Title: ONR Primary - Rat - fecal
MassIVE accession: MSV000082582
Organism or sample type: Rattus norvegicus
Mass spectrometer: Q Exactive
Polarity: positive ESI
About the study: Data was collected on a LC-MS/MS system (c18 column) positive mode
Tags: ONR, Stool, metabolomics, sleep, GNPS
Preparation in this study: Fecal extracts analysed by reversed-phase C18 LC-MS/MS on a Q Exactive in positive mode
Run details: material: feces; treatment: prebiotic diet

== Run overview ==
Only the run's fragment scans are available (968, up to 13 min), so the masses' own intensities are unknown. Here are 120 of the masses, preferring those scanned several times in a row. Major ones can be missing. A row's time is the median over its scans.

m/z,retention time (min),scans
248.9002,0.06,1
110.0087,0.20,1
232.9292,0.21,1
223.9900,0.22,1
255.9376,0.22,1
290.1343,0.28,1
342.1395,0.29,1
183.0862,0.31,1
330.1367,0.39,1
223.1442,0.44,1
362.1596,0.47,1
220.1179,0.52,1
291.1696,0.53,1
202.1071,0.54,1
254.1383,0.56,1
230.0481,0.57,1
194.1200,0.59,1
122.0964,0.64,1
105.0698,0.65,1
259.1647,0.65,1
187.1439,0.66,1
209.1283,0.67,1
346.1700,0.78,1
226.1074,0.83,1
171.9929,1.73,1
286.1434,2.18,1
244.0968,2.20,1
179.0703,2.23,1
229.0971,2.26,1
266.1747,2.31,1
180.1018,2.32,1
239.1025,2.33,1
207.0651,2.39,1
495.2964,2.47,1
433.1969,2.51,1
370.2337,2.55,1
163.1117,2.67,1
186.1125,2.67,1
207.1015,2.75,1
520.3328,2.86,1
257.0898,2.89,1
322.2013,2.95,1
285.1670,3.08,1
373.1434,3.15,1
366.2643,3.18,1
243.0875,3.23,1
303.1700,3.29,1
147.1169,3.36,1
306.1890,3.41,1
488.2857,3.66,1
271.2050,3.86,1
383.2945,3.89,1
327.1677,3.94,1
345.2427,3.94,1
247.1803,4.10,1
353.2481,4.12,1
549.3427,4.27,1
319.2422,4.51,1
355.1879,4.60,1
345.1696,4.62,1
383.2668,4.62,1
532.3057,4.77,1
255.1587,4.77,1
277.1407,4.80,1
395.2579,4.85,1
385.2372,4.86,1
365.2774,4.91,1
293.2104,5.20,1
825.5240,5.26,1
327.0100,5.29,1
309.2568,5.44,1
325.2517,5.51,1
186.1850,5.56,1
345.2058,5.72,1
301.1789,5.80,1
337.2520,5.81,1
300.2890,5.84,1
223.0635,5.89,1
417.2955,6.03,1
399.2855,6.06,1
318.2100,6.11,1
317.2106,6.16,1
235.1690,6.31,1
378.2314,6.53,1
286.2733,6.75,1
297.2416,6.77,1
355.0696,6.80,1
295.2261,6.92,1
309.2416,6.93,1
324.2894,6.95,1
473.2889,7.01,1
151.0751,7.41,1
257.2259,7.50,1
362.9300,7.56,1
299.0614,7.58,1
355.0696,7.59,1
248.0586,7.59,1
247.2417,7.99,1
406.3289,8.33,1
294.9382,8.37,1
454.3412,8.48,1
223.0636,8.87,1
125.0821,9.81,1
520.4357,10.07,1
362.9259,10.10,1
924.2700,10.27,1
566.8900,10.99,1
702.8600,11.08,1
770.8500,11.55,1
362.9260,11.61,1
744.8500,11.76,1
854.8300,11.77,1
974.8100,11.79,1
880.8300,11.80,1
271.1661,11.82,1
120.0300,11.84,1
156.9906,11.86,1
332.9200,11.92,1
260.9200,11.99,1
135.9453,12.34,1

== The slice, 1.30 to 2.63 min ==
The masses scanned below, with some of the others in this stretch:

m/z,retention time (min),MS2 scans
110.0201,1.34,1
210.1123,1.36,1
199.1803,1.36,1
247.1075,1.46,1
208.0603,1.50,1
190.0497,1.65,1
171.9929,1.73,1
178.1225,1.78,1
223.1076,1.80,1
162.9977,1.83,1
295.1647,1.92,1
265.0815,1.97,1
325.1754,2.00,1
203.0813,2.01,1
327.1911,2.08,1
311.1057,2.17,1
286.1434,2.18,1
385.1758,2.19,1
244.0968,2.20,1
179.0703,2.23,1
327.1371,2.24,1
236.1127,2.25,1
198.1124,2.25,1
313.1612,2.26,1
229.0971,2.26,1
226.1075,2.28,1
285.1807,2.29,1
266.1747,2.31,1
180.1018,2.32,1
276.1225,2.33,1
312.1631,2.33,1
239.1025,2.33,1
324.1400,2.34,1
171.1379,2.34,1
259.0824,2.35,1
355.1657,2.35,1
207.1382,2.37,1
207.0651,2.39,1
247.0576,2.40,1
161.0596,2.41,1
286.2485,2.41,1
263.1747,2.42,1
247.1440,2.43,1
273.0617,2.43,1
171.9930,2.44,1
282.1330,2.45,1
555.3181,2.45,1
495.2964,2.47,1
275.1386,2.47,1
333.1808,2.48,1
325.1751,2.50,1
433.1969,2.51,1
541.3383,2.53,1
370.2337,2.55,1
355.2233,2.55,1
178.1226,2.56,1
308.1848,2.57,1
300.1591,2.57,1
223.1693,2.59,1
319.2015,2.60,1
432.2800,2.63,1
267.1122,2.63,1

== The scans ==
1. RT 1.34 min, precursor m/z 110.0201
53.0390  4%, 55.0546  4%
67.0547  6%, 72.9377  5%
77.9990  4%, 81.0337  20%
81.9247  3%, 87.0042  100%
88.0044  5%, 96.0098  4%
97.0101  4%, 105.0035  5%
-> Likely inorganic or metal-containing ion. A better scan would help confirm this. (p = 0.90)

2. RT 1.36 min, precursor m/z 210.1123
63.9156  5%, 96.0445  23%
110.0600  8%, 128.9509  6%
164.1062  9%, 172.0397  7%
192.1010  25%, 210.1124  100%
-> Composition C11H16NO3+; not identified further.

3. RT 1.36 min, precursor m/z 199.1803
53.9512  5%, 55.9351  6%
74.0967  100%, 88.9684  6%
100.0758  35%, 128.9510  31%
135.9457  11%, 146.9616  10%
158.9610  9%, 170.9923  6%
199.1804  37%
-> C11H23N2O+; most likely C11H22N2O as [M+H]+. No structure assigned. (p = 0.98). Class: Organic carbonic acids and derivatives.
Fragment ions:
- 199.1804 = C11H23N2O+ (precursor)
- 100.0758 = C5H10NO+ (loss of C6H13N)
- 74.0967 = C4H12N+ (loss of C7H11NO)
Candidates for C11H22N2O [M+H]+, with the chance of each:
- 3-cyclohexyl-1,1-diethylurea, CCN(CC)C(=O)NC1CCCCC1: 0.18
- other: 0.82

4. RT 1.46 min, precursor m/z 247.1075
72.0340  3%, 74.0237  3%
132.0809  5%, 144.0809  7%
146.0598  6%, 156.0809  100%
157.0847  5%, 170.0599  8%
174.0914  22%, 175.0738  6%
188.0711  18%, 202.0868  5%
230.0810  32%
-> C13H15N2O3+; most likely C13H14N2O3 as [M+H]+. No structure assigned. (p = 0.97).
Fragment ions:
- 230.0810 = C13H12NO3+ (loss of NH3)
- 202.0868 = C12H12NO2+ (loss of CH3NO)
- 188.0711 = C11H10NO2+ (loss of C2H5NO)
- 174.0914 = C11H12NO+ (loss of C2H3NO2)
- 170.0599 = C11H8NO+ (loss of C2H7NO2)
- 156.0809 = C11H10N+ (loss of C2H5NO3)
- 146.0598 = C9H8NO+ (loss of C4H7NO2)
- 144.0809 = C10H10N+ (loss of C3H5NO3)
- 132.0809 = C9H10N+ (loss of C4H5NO3)
Candidates for C13H14N2O3 [M+H]+, with the chance of each:
- O=C(O)C1Cc2c([nH]c3ccccc23)C(CO)N1: 0.36
- N-Acetyltryptophan, CC(=O)NC(Cc1c[nH]c2ccccc12)C(=O)O: 0.04
- other: 0.60

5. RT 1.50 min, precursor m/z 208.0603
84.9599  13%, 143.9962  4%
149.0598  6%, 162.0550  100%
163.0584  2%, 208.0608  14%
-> C10H10NO4+; most likely C10H9NO4 as [M+H]+. No structure assigned. (p = 0.92).
Fragment ions:
- 208.0608 = C10H10NO4+ (precursor)
- 162.0550 = C9H8NO2+ (loss of CH2O2)
- 149.0598 = C9H9O2+ (loss of CHNO2)

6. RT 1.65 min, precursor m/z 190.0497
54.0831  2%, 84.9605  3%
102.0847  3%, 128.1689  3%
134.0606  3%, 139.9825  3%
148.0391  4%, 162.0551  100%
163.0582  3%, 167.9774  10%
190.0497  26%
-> Tentatively Kynurenic acid, O=C(O)c1cc(=O)c2ccccc2[nH]1 or a related isomer (C10H7NO3, [M+H]+). (p = 0.54). Class: Quinolines and derivatives.
Fragment ions:
- 190.0497 = C10H8NO3+ (precursor)
- 162.0551 = C9H8NO2+ (loss of CO)
Candidates for C10H7NO3 [M+H]+, with the chance of each:
- Kynurenic acid, O=C(O)c1cc(=O)c2ccccc2[nH]1: 0.27
- 8-hydroxy-2-quinolinecarboxylic acid, O=C(O)c1ccc2cccc(O)c2n1: 0.05
- other: 0.68

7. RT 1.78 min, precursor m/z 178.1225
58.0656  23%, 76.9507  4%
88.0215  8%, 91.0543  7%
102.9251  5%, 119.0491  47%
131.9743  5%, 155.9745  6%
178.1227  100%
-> Composition C11H16NO+; not identified further. (p = 1.00).
Fragment ions:
- 178.1227 = C11H16NO+ (precursor)
- 119.0491 = C8H7O+ (loss of C3H9N)
- 91.0543 = C7H7+ (loss of C4H9NO)
- 58.0656 = C3H8N+ (loss of C8H8O)
Candidates for C11H16NO [M]+, with the chance of each:
- trimethyl(phenacyl)azanium, C[N+](C)(C)CC(=O)c1ccccc1: 0.23
- (3-formylphenyl)methyl-trimethylazanium, C[N+](C)(C)Cc1cccc(C=O)c1: 0.18
- (2-formylphenyl)methyl-trimethylazanium, C[N+](C)(C)Cc1ccccc1C=O: 0.17
- (4-formylphenyl)methyl-trimethylazanium, C[N+](C)(C)Cc1ccc(C=O)cc1: 0.04
- other: 0.38

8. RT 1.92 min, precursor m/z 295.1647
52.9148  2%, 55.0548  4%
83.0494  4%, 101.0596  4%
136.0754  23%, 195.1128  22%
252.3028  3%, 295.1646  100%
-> Composition C15H23N2O4+; not identified further. (p = 1.00).
Fragment ions:
- 295.1646 = C15H23N2O4+ (precursor)
- 195.1128 = C10H15N2O2+ (loss of C5H8O2)
- 136.0754 = C8H10NO+ (loss of C7H13NO3)
- 101.0596 = C5H9O2+ (loss of C10H14N2O2)
- 83.0494 = C5H7O+
- 55.0548 = C4H7+

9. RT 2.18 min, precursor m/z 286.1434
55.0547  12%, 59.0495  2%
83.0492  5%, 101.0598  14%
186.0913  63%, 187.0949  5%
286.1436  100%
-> Composition C17H20NO3+; not identified further. (p = 1.00).
Fragment ions:
- 286.1436 = C17H20NO3+ (precursor)
- 186.0913 = C12H12NO+ (loss of C5H8O2)
- 101.0598 = C5H9O2+ (loss of C12H11NO)
- 83.0492 = C5H7O+
- 55.0547 = C4H7+

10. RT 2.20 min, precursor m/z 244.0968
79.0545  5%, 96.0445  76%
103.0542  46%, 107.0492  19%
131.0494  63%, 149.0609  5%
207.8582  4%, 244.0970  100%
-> Composition C14H14NO3+; not identified further. (p = 0.94). Class: Phenylpropanoic acids.
Fragment ions:
- 244.0970 = C14H14NO3+ (precursor)
- 131.0494 = C9H7O+ (loss of C5H7NO2)
- 107.0492 = C7H7O+ (loss of C7H7NO2)
- 103.0542 = C8H7+ (loss of C6H7NO3)
- 96.0445 = C5H6NO+ (loss of C9H8O2)
- 79.0545 = C6H7+ (loss of C8H7NO3)

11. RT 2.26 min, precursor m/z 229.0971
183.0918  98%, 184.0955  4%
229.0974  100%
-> Ion formula probably C13H13N2O2+. (p = 0.68).
Fragment ions:
- 229.0974 = C13H13N2O2+ (precursor)
- 183.0918 = C12H11N2+ (loss of CH2O2)
Candidates for C13H12N2O2 [M+H]+, with the chance of each:
- 1,4,5,10-tetrahydrophenazine-1-carboxylic acid, O=C(O)C1C=CCC2=C1Nc1ccccc1N2: 0.21
- CC1=NC(C(=O)O)Cc2c1[nH]c1ccccc21: 0.12
- 2-(4,9-dihydro-3H-pyrido[3,4-b]indol-1-yl)acetic acid, O=C(O)CC1=NCCc2c1[nH]c1ccccc21: 0.04
- other: 0.63

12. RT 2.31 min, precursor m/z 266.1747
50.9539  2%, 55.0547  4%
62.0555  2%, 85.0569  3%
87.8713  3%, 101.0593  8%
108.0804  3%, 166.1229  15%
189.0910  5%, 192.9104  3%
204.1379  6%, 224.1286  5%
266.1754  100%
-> Composition C15H24NO3+; not identified further. (p = 0.99).
Fragment ions:
- 266.1754 = C15H24NO3+ (precursor)
- 224.1286 = C12H18NO3+ (loss of C3H6)
- 204.1379 = C13H18NO+ (loss of C2H6O2)
- 189.0910 = C12H13O2+
- 166.1229 = C10H16NO+ (loss of C5H8O2)
- 108.0804 = C7H10N+ (loss of C8H14O3)
- 101.0593 = C5H9O2+ (loss of C10H15NO)
- 55.0547 = C4H7+

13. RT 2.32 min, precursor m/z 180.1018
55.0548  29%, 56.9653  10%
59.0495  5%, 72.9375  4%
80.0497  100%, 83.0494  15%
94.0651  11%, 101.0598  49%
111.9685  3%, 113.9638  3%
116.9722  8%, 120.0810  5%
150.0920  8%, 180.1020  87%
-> Composition C10H14NO2+; not identified further. (p = 1.00).
Fragment ions:
- 180.1020 = C10H14NO2+ (precursor)
- 150.0920 = C9H12NO+ (loss of CH2O)
- 120.0810 = C8H10N+ (loss of C2H4O2)
- 101.0598 = C5H9O2+ (loss of C5H5N)
- 94.0651 = C6H8N+ (loss of C4H6O2)
- 83.0494 = C5H7O+ (loss of C5H7NO)
- 80.0497 = C5H6N+ (loss of C5H8O2)
- 59.0495 = C3H7O+ (loss of C7H7NO)
- 55.0548 = C4H7+ (loss of C6H7NO2)
Candidates for C10H14NO2 [M]+, with the chance of each:
- carboxybutylpyridinium, O=C(O)CCCC[n+]1ccccc1: 0.29
- other: 0.71

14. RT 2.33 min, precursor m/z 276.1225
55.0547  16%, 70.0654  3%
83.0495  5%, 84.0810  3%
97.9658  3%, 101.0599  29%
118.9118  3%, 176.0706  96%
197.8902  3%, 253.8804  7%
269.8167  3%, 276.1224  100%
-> Composition C15H18NO4+; not identified further. (p = 0.99).
Fragment ions:
- 276.1224 = C15H18NO4+ (precursor)
- 176.0706 = C10H10NO2+ (loss of C5H8O2)
- 101.0599 = C5H9O2+ (loss of C10H9NO2)
- 83.0495 = C5H7O+ (loss of C10H11NO3)
- 55.0547 = C4H7+

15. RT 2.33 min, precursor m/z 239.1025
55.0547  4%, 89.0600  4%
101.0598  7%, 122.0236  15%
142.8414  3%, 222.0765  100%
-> Composition C11H15N2O4+; not identified further. (p = 0.97).
Fragment ions:
- 222.0765 = C11H12NO4+ (loss of NH3)
- 122.0236 = C6H4NO2+ (loss of C5H11NO2)
- 101.0598 = C5H9O2+ (loss of C6H6N2O2)
- 55.0547 = C4H7+ (loss of C7H8N2O4)

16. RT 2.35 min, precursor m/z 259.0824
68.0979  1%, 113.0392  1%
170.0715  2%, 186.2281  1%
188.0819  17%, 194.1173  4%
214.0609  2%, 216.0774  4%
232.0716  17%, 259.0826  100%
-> C12H11N4O3+; most likely C12H10N4O3 as [M+H]+. No structure assigned. (p = 0.97). Class: Pteridines and derivatives.
Fragment ions:
- 259.0826 = C12H11N4O3+ (precursor)
- 232.0716 = C11H10N3O3+ (loss of HCN)
- 216.0774 = C11H10N3O2+ (loss of HNCO)
- 214.0609 = C11H8N3O2+ (loss of CH3NO)
- 188.0819 = C10H10N3O+ (loss of C2HNO2)
- 170.0715 = C10H8N3+ (loss of C2H3NO3)
- 113.0392 = C9H5+ (loss of C3H6N4O3)
Candidates for C12H10N4O3 [M+H]+, with the chance of each:
- 8-methoxy-7-methyl-1H-benzo[g]pteridine-2,4-dione, COc1cc2nc3[nH]c(=O)[nH]c(=O)c3nc2cc1C: 0.10
- 11-hydroxylumichrome, Cc1cc2nc3[nH]c(=O)[nH]c(=O)c3nc2cc1CO: 0.07
- other: 0.83

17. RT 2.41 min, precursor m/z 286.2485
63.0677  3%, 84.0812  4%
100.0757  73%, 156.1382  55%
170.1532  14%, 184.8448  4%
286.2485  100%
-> C15H32N3O2+; most likely C15H31N3O2 as [M+H]+. No structure assigned. (p = 0.91).
Fragment ions:
- 286.2485 = C15H32N3O2+ (precursor)
- 170.1532 = C10H20NO+ (loss of C5H12N2O)
- 156.1382 = C9H18NO+ (loss of C6H14N2O)
- 100.0757 = C5H10NO+ (loss of C10H22N2O)
- 84.0812 = C5H10N+
Candidates for C15H31N3O2 [M+H]+, with the chance of each:
- CCCCCC(=O)NCCCCNCCCNC(C)=O (in silico): 0.09
- CC(=O)NCCCCNCCCNC(=O)C(C)C(C)C (in silico): 0.04
- CCCCCC(=O)NCCCNCCCCNC(C)=O (in silico): 0.04
- CC(=O)NCCCNCCCCNC(=O)C(C)C(C)C (in silico): 0.03
- other: 0.80

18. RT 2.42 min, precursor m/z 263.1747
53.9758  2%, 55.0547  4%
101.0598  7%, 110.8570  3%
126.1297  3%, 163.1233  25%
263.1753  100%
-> Composition C15H23N2O2+; not identified further. (p = 0.96).
Fragment ions:
- 263.1753 = C15H23N2O2+ (precursor)
- 163.1233 = C10H15N2+ (loss of C5H8O2)
- 101.0598 = C5H9O2+ (loss of C10H14N2)
- 55.0547 = C4H7+
Candidates, with the chance of each:
- CN1CCCC1c1ccc[n+](CCCCC(=O)O)c1 as [M]+ (in silico): 0.10
- 5-hydroxy-1-(4-phenylpiperazin-1-yl)pentan-1-one, O=C(CCCCO)N1CCN(c2ccccc2)CC1 as [M+H]+: 0.05
- O=C(CCCCO)N1CCCCC1c1cccnc1 as [M+H]+ (in silico): 0.03
- other: 0.82

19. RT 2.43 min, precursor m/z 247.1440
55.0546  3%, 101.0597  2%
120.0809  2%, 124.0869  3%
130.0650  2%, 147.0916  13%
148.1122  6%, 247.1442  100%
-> Composition C14H19N2O2+; not identified further. (p = 0.97).
Fragment ions:
- 247.1442 = C14H19N2O2+ (precursor)
- 148.1122 = C10H14N+ (loss of C4H5NO2)
- 147.0916 = C9H11N2+ (loss of C5H8O2)
- 130.0650 = C9H8N+ (loss of C5H11NO2)
- 120.0809 = C8H10N+ (loss of C6H9NO2)
- 101.0597 = C5H9O2+ (loss of C9H10N2)
- 55.0546 = C4H7+ (loss of C10H12N2O2)

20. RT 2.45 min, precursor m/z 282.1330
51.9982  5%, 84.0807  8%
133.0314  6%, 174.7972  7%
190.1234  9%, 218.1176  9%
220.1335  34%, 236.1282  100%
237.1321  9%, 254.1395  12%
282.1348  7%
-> Ion formula probably C14H20NO5+. (p = 0.60).
Fragment ions:
- 282.1348 = C14H20NO5+ (precursor)
- 254.1395 = C13H20NO4+ (loss of CO)
- 236.1282 = C13H18NO3+ (loss of CH2O2)
- 220.1335 = C13H18NO2+ (loss of CH2O3)
- 218.1176 = C13H16NO2+ (loss of CH2O2 + H2O)
- 190.1234 = C12H16NO+ (loss of C2H4O4)
- 84.0807 = C5H10N+ (loss of C9H10O5)

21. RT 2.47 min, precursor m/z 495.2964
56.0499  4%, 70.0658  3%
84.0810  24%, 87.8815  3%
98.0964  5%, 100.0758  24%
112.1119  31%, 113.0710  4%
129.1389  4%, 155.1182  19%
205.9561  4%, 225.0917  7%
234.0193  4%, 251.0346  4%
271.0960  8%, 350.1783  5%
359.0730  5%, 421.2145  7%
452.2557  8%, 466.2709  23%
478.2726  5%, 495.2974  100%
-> C28H39N4O4+; most likely C28H38N4O4 as [M+H]+. No structure assigned. (p = 0.93). Class: Macrolactams.
Fragment ions:
- 495.2974 = C28H39N4O4+ (precursor)
- 466.2709 = C27H36N3O4+ (loss of CH3N)
- 452.2557 = C26H34N3O4+ (loss of C2H5N)
- 350.1783 = C25H22N2+•
- 271.0960 = C16H15O4+
- 225.0917 = C15H13O2+
- 155.1182 = C8H15N2O+
- 129.1389 = C7H17N2+
- 113.0710 = C5H9N2O+
- 112.1119 = C7H14N+
- 100.0758 = C5H10NO+
- 98.0964 = C6H12N+
- 84.0810 = C5H10N+
- 70.0658 = C4H8N+
- 56.0499 = C3H6N+
Candidates for C28H38N4O4 [M+H]+, with the chance of each:
- O=C1CC2NCCCNCCCCN(CCCN1)C(=O)CCc1ccc(O)c(c1)Oc1ccc2cc1 (in silico): 0.17
- O=C1CC2NCCCNCCCCN(CCCN1)C(=O)C(Cc1ccc(O)cc1)c1cc2ccc1O (in silico): 0.03
- other: 0.80

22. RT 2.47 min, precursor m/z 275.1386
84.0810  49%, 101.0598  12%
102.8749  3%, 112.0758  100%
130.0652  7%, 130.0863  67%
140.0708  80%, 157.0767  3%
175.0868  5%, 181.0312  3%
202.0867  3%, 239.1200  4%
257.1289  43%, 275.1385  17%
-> C15H19N2O3+; most likely C15H18N2O3 as [M+H]+. No structure assigned. (p = 0.96).
Fragment ions:
- 275.1385 = C15H19N2O3+ (precursor)
- 257.1289 = C15H17N2O2+ (loss of H2O)
- 175.0868 = C10H11N2O+ (loss of C5H8O2)
- 140.0708 = C7H10NO2+ (loss of C8H9NO)
- 130.0863 = C6H12NO2+ (loss of C9H7NO)
- 130.0652 = C9H8N+ (loss of C6H11NO3)
- 112.0758 = C6H10NO+ (loss of C9H9NO2)
- 101.0598 = C5H9O2+ (loss of C10H10N2O)
- 84.0810 = C5H10N+ (loss of C10H9NO3)
Candidates for C15H18N2O3 [M+H]+, with the chance of each:
- O=C(O)CCCCNCC(=O)c1c[nH]c2ccccc12 (in silico): 0.10
- other: 0.90

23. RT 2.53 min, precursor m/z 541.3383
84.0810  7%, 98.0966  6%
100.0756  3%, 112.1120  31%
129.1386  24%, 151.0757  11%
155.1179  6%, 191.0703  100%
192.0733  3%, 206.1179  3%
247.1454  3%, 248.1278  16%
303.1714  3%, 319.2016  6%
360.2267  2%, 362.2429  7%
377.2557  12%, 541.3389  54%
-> C30H45N4O5+; most likely C30H44N4O5 as [M+H]+. No structure assigned. (p = 0.90).
Fragment ions:
- 541.3389 = C30H45N4O5+ (precursor)
- 377.2557 = C20H33N4O3+ (loss of C10H12O2)
- 362.2429 = C20H32N3O3+ (loss of C10H13NO2)
- 319.2016 = C18H27N2O3+
- 248.1278 = C14H18NO3+
- 191.0703 = C11H11O3+
- 155.1179 = C8H15N2O+
- 151.0757 = C9H11O2+
- 129.1386 = C7H17N2+
- 112.1120 = C7H14N+
- 98.0966 = C6H12N+
- 84.0810 = C5H10N+

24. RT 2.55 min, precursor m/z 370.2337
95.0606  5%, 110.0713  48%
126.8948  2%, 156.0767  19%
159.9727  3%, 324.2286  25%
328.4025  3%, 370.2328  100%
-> Ion formula probably C18H32N3O5+. (p = 0.84). Class: Carboxylic acids and derivatives.
Fragment ions:
- 370.2328 = C18H32N3O5+ (precursor)
- 324.2286 = C17H30N3O3+ (loss of CH2O2)
- 156.0767 = C6H10N3O2+
- 110.0713 = C5H8N3+
- 95.0606 = C5H7N2+

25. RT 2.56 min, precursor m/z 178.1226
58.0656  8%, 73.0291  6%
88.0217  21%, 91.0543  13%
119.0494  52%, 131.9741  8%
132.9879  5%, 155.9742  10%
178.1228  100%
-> Composition C11H16NO+; not identified further. (p = 1.00).
Fragment ions:
- 178.1228 = C11H16NO+ (precursor)
- 119.0494 = C8H7O+ (loss of C3H9N)
- 91.0543 = C7H7+ (loss of C4H9NO)
- 58.0656 = C3H8N+ (loss of C8H8O)
Candidates for C11H16NO [M]+, with the chance of each:
- trimethyl(phenacyl)azanium, C[N+](C)(C)CC(=O)c1ccccc1: 0.40
- (2-formylphenyl)methyl-trimethylazanium, C[N+](C)(C)Cc1ccccc1C=O: 0.14
- (3-formylphenyl)methyl-trimethylazanium, C[N+](C)(C)Cc1cccc(C=O)c1: 0.10
- (4-formylphenyl)methyl-trimethylazanium, C[N+](C)(C)Cc1ccc(C=O)cc1: 0.03
- other: 0.33

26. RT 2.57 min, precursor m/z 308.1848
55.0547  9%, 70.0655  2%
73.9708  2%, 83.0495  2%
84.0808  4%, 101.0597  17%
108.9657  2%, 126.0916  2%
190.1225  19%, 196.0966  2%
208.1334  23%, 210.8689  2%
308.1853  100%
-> Ion formula probably C17H26NO4+. (p = 0.77).
Fragment ions:
- 308.1853 = C17H26NO4+ (precursor)
- 208.1334 = C12H18NO2+ (loss of C5H8O2)
- 196.0966 = C10H14NO3+ (loss of C7H12O)
- 190.1225 = C12H16NO+ (loss of C5H10O3)
- 126.0916 = C7H12NO+ (loss of C10H14O3)
- 101.0597 = C5H9O2+
- 84.0808 = C5H10N+
- 83.0495 = C5H7O+
- 70.0655 = C4H8N+
- 55.0547 = C4H7+

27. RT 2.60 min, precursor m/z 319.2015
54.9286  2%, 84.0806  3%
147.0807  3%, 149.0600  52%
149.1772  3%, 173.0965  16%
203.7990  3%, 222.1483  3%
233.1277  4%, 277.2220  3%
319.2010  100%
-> Composition C18H27N2O3+; not identified further. (p = 0.94).
Fragment ions:
- 319.2010 = C18H27N2O3+ (precursor)
- 233.1277 = C13H17N2O2+ (loss of C5H10O)
- 222.1483 = C13H20NO2+ (loss of C5H7NO)
- 173.0965 = C12H13O+ (loss of C6H14N2O2)
- 149.0600 = C9H9O2+ (loss of C9H18N2O)
- 147.0807 = C10H11O+ (loss of C8H16N2O2)
- 84.0806 = C5H10N+

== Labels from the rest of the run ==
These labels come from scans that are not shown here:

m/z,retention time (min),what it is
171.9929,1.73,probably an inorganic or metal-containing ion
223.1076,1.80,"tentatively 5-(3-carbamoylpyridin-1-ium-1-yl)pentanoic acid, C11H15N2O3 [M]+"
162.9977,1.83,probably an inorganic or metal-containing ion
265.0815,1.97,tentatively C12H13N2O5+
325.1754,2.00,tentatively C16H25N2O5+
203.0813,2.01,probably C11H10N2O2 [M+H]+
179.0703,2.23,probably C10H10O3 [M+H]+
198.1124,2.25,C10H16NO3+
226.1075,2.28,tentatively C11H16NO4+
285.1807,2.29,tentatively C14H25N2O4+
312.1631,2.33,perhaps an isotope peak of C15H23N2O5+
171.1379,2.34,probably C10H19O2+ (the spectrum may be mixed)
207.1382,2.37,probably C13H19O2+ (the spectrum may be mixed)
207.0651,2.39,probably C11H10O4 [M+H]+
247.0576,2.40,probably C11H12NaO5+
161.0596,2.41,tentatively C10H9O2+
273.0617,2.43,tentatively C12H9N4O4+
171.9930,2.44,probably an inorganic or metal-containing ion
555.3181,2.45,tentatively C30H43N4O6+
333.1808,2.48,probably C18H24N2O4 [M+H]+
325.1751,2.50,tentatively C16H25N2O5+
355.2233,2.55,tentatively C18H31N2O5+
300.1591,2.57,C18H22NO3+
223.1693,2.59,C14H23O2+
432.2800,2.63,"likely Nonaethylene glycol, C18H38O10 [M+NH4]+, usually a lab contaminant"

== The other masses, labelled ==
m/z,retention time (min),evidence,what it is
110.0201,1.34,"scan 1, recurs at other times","probably an inorganic or metal-containing ion (perhaps background, or a peak's tail)"
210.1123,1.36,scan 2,probably C11H16NO3+
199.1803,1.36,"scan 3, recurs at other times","probably C11H22N2O [M+H]+ (perhaps background, or a peak's tail)"
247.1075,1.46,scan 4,probably C13H14N2O3 [M+H]+
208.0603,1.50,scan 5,probably C10H9NO4 [M+H]+
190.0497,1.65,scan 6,"tentatively Kynurenic acid or an isomer, C10H7NO3 [M+H]+"
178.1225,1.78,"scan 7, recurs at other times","C11H16NO+ (perhaps background, or a peak's tail)"
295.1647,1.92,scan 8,C15H23N2O4+
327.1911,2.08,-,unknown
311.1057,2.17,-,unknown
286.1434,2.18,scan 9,C17H20NO3+
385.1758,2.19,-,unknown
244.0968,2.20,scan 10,C14H14NO3+
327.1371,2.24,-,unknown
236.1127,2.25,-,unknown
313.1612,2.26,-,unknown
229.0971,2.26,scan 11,tentatively C13H13N2O2+
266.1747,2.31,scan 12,C15H24NO3+
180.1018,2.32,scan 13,C10H14NO2+
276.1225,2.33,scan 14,C15H18NO4+
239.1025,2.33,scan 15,C11H15N2O4+
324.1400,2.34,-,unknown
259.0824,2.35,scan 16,probably C12H10N4O3 [M+H]+
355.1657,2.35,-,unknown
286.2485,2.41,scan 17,probably C15H31N3O2 [M+H]+
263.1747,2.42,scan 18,C15H23N2O2+
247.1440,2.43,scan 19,C14H19N2O2+
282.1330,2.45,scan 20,tentatively C14H20NO5+
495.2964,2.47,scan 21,probably C28H38N4O4 [M+H]+
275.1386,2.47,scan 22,probably C15H18N2O3 [M+H]+
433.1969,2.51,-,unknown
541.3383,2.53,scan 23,probably C30H44N4O5 [M+H]+
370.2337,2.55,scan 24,tentatively C18H32N3O5+
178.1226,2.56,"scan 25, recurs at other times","C11H16NO+ (perhaps background, or a peak's tail)"
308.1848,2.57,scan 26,tentatively C17H26NO4+
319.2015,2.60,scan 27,C18H27N2O3+
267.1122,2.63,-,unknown